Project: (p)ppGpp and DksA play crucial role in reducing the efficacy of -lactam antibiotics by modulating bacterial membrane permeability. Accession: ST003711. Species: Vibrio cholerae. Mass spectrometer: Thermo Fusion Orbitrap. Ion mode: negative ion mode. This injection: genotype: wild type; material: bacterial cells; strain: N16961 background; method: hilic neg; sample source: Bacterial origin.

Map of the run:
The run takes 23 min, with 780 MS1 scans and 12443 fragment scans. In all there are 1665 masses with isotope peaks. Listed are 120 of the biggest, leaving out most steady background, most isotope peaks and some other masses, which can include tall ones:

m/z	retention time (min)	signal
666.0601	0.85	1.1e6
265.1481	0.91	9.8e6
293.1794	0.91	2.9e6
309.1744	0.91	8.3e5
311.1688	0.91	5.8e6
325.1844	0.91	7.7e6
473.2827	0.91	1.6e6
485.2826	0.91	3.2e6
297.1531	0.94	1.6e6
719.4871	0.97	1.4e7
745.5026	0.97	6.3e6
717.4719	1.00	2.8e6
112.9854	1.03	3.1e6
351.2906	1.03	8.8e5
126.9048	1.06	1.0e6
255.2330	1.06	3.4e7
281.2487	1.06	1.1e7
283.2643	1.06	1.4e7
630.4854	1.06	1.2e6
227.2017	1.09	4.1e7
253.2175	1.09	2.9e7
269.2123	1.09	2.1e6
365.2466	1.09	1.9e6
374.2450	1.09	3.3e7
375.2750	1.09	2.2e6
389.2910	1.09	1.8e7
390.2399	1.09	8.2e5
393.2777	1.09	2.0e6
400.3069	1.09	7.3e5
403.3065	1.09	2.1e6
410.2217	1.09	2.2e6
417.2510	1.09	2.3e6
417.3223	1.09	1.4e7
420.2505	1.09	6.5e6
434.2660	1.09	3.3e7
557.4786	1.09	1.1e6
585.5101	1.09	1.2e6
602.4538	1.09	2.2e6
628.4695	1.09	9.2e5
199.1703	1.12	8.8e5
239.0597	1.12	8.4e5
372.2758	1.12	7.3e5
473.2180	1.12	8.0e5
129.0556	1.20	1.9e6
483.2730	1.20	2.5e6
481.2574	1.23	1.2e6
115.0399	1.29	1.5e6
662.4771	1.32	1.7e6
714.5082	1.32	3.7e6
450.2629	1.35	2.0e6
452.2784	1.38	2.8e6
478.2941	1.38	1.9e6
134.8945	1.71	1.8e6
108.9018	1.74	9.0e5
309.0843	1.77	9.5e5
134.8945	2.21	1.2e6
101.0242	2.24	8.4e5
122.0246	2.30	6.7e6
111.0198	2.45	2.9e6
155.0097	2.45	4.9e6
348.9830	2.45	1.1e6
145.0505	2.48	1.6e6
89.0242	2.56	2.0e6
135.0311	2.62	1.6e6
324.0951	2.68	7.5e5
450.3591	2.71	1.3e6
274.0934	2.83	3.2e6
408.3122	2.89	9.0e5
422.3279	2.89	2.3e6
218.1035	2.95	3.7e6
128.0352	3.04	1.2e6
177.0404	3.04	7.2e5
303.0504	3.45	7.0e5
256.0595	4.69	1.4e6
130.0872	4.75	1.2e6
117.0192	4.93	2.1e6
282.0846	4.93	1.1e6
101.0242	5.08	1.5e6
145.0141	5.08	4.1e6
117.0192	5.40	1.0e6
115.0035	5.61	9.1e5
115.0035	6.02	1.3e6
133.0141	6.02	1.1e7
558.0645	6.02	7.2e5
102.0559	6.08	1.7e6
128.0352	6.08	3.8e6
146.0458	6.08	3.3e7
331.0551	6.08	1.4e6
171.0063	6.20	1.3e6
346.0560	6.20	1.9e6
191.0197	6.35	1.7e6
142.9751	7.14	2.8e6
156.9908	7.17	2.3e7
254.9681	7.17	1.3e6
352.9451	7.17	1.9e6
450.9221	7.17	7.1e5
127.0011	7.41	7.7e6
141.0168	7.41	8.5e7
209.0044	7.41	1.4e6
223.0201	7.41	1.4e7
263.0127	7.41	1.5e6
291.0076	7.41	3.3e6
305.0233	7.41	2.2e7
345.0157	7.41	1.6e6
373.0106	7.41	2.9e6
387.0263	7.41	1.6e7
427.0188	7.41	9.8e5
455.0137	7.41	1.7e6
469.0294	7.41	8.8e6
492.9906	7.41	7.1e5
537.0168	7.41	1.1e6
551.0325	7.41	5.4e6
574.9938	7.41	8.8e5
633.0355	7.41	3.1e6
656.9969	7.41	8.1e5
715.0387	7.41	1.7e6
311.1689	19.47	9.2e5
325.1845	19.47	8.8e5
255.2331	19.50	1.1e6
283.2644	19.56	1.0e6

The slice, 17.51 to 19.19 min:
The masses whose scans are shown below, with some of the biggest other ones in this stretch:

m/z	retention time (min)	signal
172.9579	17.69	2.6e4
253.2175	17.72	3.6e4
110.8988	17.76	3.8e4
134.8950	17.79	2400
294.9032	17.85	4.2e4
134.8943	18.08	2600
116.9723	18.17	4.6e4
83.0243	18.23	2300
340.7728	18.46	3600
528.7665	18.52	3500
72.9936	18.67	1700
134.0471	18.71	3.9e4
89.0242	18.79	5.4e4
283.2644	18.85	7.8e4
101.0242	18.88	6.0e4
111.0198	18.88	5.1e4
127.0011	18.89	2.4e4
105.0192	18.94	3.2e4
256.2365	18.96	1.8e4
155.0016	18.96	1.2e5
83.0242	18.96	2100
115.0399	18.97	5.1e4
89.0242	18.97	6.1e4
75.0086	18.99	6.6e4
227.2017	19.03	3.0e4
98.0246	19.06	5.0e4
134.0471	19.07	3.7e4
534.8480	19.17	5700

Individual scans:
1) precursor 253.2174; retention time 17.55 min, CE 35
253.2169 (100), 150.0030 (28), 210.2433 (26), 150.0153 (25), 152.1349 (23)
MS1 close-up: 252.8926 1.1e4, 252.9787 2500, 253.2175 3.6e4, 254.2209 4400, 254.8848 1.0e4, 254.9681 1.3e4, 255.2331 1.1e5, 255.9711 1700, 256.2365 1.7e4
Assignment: Best ion formula, uncertain: C16H29O2-. Much of the strong signal is not assigned to this ion.

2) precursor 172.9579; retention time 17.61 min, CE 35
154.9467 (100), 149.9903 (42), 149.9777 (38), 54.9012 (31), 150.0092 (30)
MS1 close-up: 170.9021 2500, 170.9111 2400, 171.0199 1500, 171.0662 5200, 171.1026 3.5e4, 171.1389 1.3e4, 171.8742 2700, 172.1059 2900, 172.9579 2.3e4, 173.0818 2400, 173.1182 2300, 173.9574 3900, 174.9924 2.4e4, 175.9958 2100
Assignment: Likely inorganic or metal-containing ion. Confidence 0.65.

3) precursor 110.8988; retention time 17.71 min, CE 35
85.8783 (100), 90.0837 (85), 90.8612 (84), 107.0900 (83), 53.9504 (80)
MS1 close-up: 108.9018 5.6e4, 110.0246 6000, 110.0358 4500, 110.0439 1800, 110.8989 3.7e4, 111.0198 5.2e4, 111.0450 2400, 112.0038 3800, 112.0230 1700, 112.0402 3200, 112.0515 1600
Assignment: Likely inorganic or metal-containing ion. Confidence 0.65. The spectrum may be mixed.

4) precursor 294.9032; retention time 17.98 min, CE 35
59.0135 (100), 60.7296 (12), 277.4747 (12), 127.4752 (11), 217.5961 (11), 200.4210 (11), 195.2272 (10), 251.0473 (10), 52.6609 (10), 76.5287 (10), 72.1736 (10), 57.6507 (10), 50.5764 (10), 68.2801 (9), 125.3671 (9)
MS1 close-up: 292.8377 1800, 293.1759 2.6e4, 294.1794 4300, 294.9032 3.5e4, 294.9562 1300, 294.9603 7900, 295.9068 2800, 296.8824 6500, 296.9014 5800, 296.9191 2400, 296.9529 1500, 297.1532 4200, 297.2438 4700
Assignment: Probably not a sample metabolite as such: salt cluster ion, C4H6O8ClK2-. A better scan would help confirm this. Confidence 0.95.

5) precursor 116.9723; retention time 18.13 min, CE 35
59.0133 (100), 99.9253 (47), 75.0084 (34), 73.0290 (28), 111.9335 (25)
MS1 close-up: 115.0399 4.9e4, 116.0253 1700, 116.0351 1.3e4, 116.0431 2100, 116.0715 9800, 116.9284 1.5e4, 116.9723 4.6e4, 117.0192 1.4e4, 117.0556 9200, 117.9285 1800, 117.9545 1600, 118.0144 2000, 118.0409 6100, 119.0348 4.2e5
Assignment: No formula scored well. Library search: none.

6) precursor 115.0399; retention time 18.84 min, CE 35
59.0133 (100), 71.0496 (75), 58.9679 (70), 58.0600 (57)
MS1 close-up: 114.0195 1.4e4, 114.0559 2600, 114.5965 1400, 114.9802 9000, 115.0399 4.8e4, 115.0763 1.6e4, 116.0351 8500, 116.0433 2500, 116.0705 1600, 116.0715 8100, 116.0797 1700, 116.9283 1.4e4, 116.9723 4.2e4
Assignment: Best ion formula, uncertain: C5H7O3-. Confidence 0.89.
Annotated peaks:
71.0496 = C4H7O-
59.0133 = C2H3O2-

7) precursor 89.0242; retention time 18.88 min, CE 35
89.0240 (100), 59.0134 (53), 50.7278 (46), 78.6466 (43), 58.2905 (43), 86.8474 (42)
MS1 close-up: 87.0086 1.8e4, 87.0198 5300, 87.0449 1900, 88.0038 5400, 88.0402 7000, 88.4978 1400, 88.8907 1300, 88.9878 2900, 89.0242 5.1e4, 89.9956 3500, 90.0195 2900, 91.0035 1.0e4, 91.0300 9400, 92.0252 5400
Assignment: Composition C3H5O3-; not identified further. Possibly formed in the source. Much of the strong signal is not assigned to this ion.

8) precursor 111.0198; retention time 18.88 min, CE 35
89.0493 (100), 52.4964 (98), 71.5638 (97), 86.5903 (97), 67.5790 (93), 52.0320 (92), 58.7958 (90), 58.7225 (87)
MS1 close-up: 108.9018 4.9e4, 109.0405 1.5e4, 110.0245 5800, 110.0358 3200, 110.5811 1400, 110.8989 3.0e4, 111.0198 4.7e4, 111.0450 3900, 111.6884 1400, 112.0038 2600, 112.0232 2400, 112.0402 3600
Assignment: Best ion formula, uncertain: C4H3N2O2-. A better scan would help confirm this. Much of the strong signal is not assigned to this ion.

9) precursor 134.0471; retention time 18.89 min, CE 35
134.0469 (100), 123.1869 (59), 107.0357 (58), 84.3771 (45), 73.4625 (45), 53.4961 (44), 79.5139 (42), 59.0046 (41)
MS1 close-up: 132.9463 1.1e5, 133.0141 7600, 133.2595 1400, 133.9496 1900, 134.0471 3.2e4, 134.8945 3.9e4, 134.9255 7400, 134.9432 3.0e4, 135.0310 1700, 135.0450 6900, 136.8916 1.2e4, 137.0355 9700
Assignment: Composition C5H4N5-; not identified further. A better scan would help confirm this. Much of the strong signal is not assigned to this ion.

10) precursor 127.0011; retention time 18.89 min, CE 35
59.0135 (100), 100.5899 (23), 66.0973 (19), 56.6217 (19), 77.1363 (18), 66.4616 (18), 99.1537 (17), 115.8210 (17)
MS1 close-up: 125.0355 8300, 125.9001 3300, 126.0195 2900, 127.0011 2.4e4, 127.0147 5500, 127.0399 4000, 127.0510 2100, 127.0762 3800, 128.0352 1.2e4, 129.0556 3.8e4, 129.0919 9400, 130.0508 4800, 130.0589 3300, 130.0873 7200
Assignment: Best ion formula, uncertain: C3H4NaO4-. This ion alone may not settle the call. Much of the strong signal is not assigned to this ion.

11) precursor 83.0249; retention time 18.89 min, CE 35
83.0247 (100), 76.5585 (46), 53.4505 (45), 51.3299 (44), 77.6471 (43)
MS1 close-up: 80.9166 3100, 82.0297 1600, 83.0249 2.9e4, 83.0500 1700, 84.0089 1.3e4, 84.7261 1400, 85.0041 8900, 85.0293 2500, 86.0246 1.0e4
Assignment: Best ion formula, uncertain: C3H3N2O-. A better scan would help confirm this. Much of the strong signal is not assigned to this ion.

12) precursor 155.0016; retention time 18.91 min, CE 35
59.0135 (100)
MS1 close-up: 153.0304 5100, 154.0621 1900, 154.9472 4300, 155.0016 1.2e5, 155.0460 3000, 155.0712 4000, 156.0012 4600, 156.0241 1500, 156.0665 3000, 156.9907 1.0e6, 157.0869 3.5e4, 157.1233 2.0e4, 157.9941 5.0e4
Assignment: Best ion formula, uncertain: C3H7O5S-. The call may need more than this one scan. Confidence 0.79.
Annotated peaks:
59.0135 = C2H3O2-
Possible structures for C3H8O5S [M-H]- (probability):
LLQ, O=S(=O)(O)CC(O)CO 45%
2,2-dihydroxypropane-1-sulfonic acid, CC(O)(O)CS(=O)(=O)O 3%
not listed 52%

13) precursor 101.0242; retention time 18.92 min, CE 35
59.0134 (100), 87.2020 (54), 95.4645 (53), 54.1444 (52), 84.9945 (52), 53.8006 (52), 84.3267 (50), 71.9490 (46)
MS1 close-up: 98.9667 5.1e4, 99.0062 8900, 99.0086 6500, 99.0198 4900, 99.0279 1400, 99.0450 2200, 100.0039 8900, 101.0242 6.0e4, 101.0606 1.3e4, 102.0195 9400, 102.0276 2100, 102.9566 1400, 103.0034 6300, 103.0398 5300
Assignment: Composition C4H5O3-; not identified further. A better scan would help confirm this. Much of the strong signal is not assigned to this ion.

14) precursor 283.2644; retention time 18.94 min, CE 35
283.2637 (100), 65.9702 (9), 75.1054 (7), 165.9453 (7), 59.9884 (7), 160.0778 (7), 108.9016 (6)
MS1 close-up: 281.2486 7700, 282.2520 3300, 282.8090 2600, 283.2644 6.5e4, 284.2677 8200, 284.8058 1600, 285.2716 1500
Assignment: Best ion formula, uncertain: C18H35O2-.

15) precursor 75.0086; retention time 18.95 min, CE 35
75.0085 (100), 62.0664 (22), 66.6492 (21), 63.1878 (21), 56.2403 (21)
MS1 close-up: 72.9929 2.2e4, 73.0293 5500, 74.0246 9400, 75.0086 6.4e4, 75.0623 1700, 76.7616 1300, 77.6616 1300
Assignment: Best ion formula, uncertain: C2H3O3-. Possibly formed in the source.

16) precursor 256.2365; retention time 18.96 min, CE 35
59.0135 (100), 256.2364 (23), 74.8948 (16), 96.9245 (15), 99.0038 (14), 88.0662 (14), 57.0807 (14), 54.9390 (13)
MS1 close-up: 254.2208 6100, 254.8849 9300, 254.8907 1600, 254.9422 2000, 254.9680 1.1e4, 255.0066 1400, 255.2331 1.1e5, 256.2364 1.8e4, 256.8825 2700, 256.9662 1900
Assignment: Composition C16H31O2-; not identified further. What was isolated is the M+1 isotope of that ion. Confidence 0.98.

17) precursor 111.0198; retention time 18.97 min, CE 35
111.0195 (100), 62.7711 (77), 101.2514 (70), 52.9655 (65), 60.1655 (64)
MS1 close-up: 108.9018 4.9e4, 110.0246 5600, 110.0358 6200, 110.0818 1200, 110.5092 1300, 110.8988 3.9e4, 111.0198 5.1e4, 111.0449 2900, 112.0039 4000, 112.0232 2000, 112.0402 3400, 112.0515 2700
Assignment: Best ion formula, uncertain: C4H3N2O2-. A better scan would help confirm this. Much of the strong signal is not assigned to this ion.

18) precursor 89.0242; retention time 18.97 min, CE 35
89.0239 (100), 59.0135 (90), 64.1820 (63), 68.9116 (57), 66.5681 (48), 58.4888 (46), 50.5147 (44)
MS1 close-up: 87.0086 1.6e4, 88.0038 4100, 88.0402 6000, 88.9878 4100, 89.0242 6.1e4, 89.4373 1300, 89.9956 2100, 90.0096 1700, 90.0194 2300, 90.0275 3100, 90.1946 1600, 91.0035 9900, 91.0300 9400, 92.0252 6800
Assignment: Composition C3H5O3-; not identified further. Possibly formed in the source. Much of the strong signal is not assigned to this ion.

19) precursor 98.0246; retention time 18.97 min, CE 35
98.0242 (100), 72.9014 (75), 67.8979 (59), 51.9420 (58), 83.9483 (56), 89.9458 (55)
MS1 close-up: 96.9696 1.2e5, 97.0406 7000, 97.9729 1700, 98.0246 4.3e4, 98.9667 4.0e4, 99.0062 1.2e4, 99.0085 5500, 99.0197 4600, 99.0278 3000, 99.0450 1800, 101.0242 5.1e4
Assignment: Best ion formula, uncertain: C4H4NO2-. Possibly formed in the source. Much of the strong signal is not assigned to this ion.

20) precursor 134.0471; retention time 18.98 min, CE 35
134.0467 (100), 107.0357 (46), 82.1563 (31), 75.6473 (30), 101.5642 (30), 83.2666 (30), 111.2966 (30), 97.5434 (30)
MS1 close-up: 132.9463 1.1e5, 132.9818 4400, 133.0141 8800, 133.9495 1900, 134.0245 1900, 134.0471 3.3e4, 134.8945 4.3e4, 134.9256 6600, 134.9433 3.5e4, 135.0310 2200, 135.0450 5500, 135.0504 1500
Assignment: Composition C5H4N5-; not identified further. A better scan would help confirm this. Much of the strong signal is not assigned to this ion.

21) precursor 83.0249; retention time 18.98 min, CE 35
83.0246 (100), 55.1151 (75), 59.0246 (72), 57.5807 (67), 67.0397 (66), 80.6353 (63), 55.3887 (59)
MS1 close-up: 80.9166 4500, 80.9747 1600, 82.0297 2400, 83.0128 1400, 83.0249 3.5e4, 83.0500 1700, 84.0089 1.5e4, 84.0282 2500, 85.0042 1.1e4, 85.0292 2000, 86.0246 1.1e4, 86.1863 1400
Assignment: Composition C3H3N2O-; not identified further. A better scan would help confirm this. Much of the strong signal is not assigned to this ion.

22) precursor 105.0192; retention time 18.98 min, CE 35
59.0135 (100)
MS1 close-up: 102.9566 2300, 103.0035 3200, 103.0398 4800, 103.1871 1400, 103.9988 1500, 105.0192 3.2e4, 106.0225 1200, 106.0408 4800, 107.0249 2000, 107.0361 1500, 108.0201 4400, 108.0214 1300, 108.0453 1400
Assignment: Composition C3H5O4-; not identified further. A better scan would help confirm this. Confidence 0.98.
Annotated peaks:
59.0135 = C2H3O2-

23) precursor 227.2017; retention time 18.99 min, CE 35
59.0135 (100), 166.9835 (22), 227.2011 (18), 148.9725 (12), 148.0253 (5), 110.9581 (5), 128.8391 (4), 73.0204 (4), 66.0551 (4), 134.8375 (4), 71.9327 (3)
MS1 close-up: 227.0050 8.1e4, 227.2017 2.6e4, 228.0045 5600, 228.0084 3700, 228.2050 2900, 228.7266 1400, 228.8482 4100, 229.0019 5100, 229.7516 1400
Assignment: Likely formula C14H28O2 ([M-H]-, ion C14H27O2-). Confidence 0.90. Class: Fatty Acyls. A better scan would help confirm this. The spectrum may be mixed.
Annotated peaks:
227.2011 = C14H27O2- (precursor)
59.0135 = C2H3O2-
Possible structures for C14H28O2 [M-H]- (probability):
Myristic acid, CCCCCCCCCCCCCC(=O)O 26%
Dodecyl acetate, CCCCCCCCCCCCOC(C)=O 11%
not listed 63%

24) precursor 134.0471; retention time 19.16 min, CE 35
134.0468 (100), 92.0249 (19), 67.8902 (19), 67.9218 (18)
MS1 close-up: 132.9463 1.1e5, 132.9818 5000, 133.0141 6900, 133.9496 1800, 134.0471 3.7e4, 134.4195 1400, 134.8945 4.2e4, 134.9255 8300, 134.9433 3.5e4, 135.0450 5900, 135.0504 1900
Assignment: Composition C5H4N5-; not identified further. A better scan would help confirm this.

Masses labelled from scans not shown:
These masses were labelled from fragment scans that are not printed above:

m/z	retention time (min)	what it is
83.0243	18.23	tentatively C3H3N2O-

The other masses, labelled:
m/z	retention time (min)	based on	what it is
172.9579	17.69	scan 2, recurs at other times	probably an inorganic or metal-containing ion (perhaps background, or a peak's tail)
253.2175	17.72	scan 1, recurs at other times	tentatively C16H29O2- (the spectrum may be mixed) (perhaps background, or a peak's tail)
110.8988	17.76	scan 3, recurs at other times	probably an inorganic or metal-containing ion (perhaps background, or a peak's tail)
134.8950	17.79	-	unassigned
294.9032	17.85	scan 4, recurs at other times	probably a salt cluster ion (perhaps background, or a peak's tail)
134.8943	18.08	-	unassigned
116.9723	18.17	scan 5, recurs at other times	unassigned (perhaps background, or a peak's tail)
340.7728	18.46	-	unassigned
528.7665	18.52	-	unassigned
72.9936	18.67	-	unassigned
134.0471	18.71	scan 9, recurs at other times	probably C5H4N5- (the spectrum may be mixed) (perhaps background, or a peak's tail)
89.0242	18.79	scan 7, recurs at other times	probably C3H5O3- (the spectrum may be mixed) (perhaps background, or a peak's tail)
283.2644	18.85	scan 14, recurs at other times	tentatively C18H35O2- (perhaps background, or a peak's tail)
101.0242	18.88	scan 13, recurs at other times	probably C4H5O3- (the spectrum may be mixed) (perhaps background, or a peak's tail)
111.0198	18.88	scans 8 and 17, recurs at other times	tentatively C4H3N2O2- (the spectrum may be mixed) (perhaps background, or a peak's tail)
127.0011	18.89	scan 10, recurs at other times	tentatively C3H4NaO4- (the spectrum may be mixed) (perhaps background, or a peak's tail)
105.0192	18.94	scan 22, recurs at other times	probably C3H5O4- (perhaps background, or a peak's tail)
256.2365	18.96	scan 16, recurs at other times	perhaps an isotope peak of C16H31O2- (perhaps background, or a peak's tail)
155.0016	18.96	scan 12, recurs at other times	tentatively C3H7O5S- (perhaps background, or a peak's tail)
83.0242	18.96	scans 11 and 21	tentatively C3H3N2O- (the spectrum may be mixed)
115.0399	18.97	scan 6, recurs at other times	tentatively C5H7O3- (perhaps background, or a peak's tail)
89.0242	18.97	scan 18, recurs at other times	probably C3H5O3- (the spectrum may be mixed) (perhaps background, or a peak's tail)
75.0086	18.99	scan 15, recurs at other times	tentatively C2H3O3- (perhaps background, or a peak's tail)
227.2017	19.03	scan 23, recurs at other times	probably C14H28O2 [M-H]- (the spectrum may be mixed) (perhaps background, or a peak's tail)
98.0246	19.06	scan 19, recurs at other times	tentatively C4H4NO2- (the spectrum may be mixed) (perhaps background, or a peak's tail)
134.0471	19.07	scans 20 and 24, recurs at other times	probably C5H4N5- (the spectrum may be mixed) (perhaps background, or a peak's tail)
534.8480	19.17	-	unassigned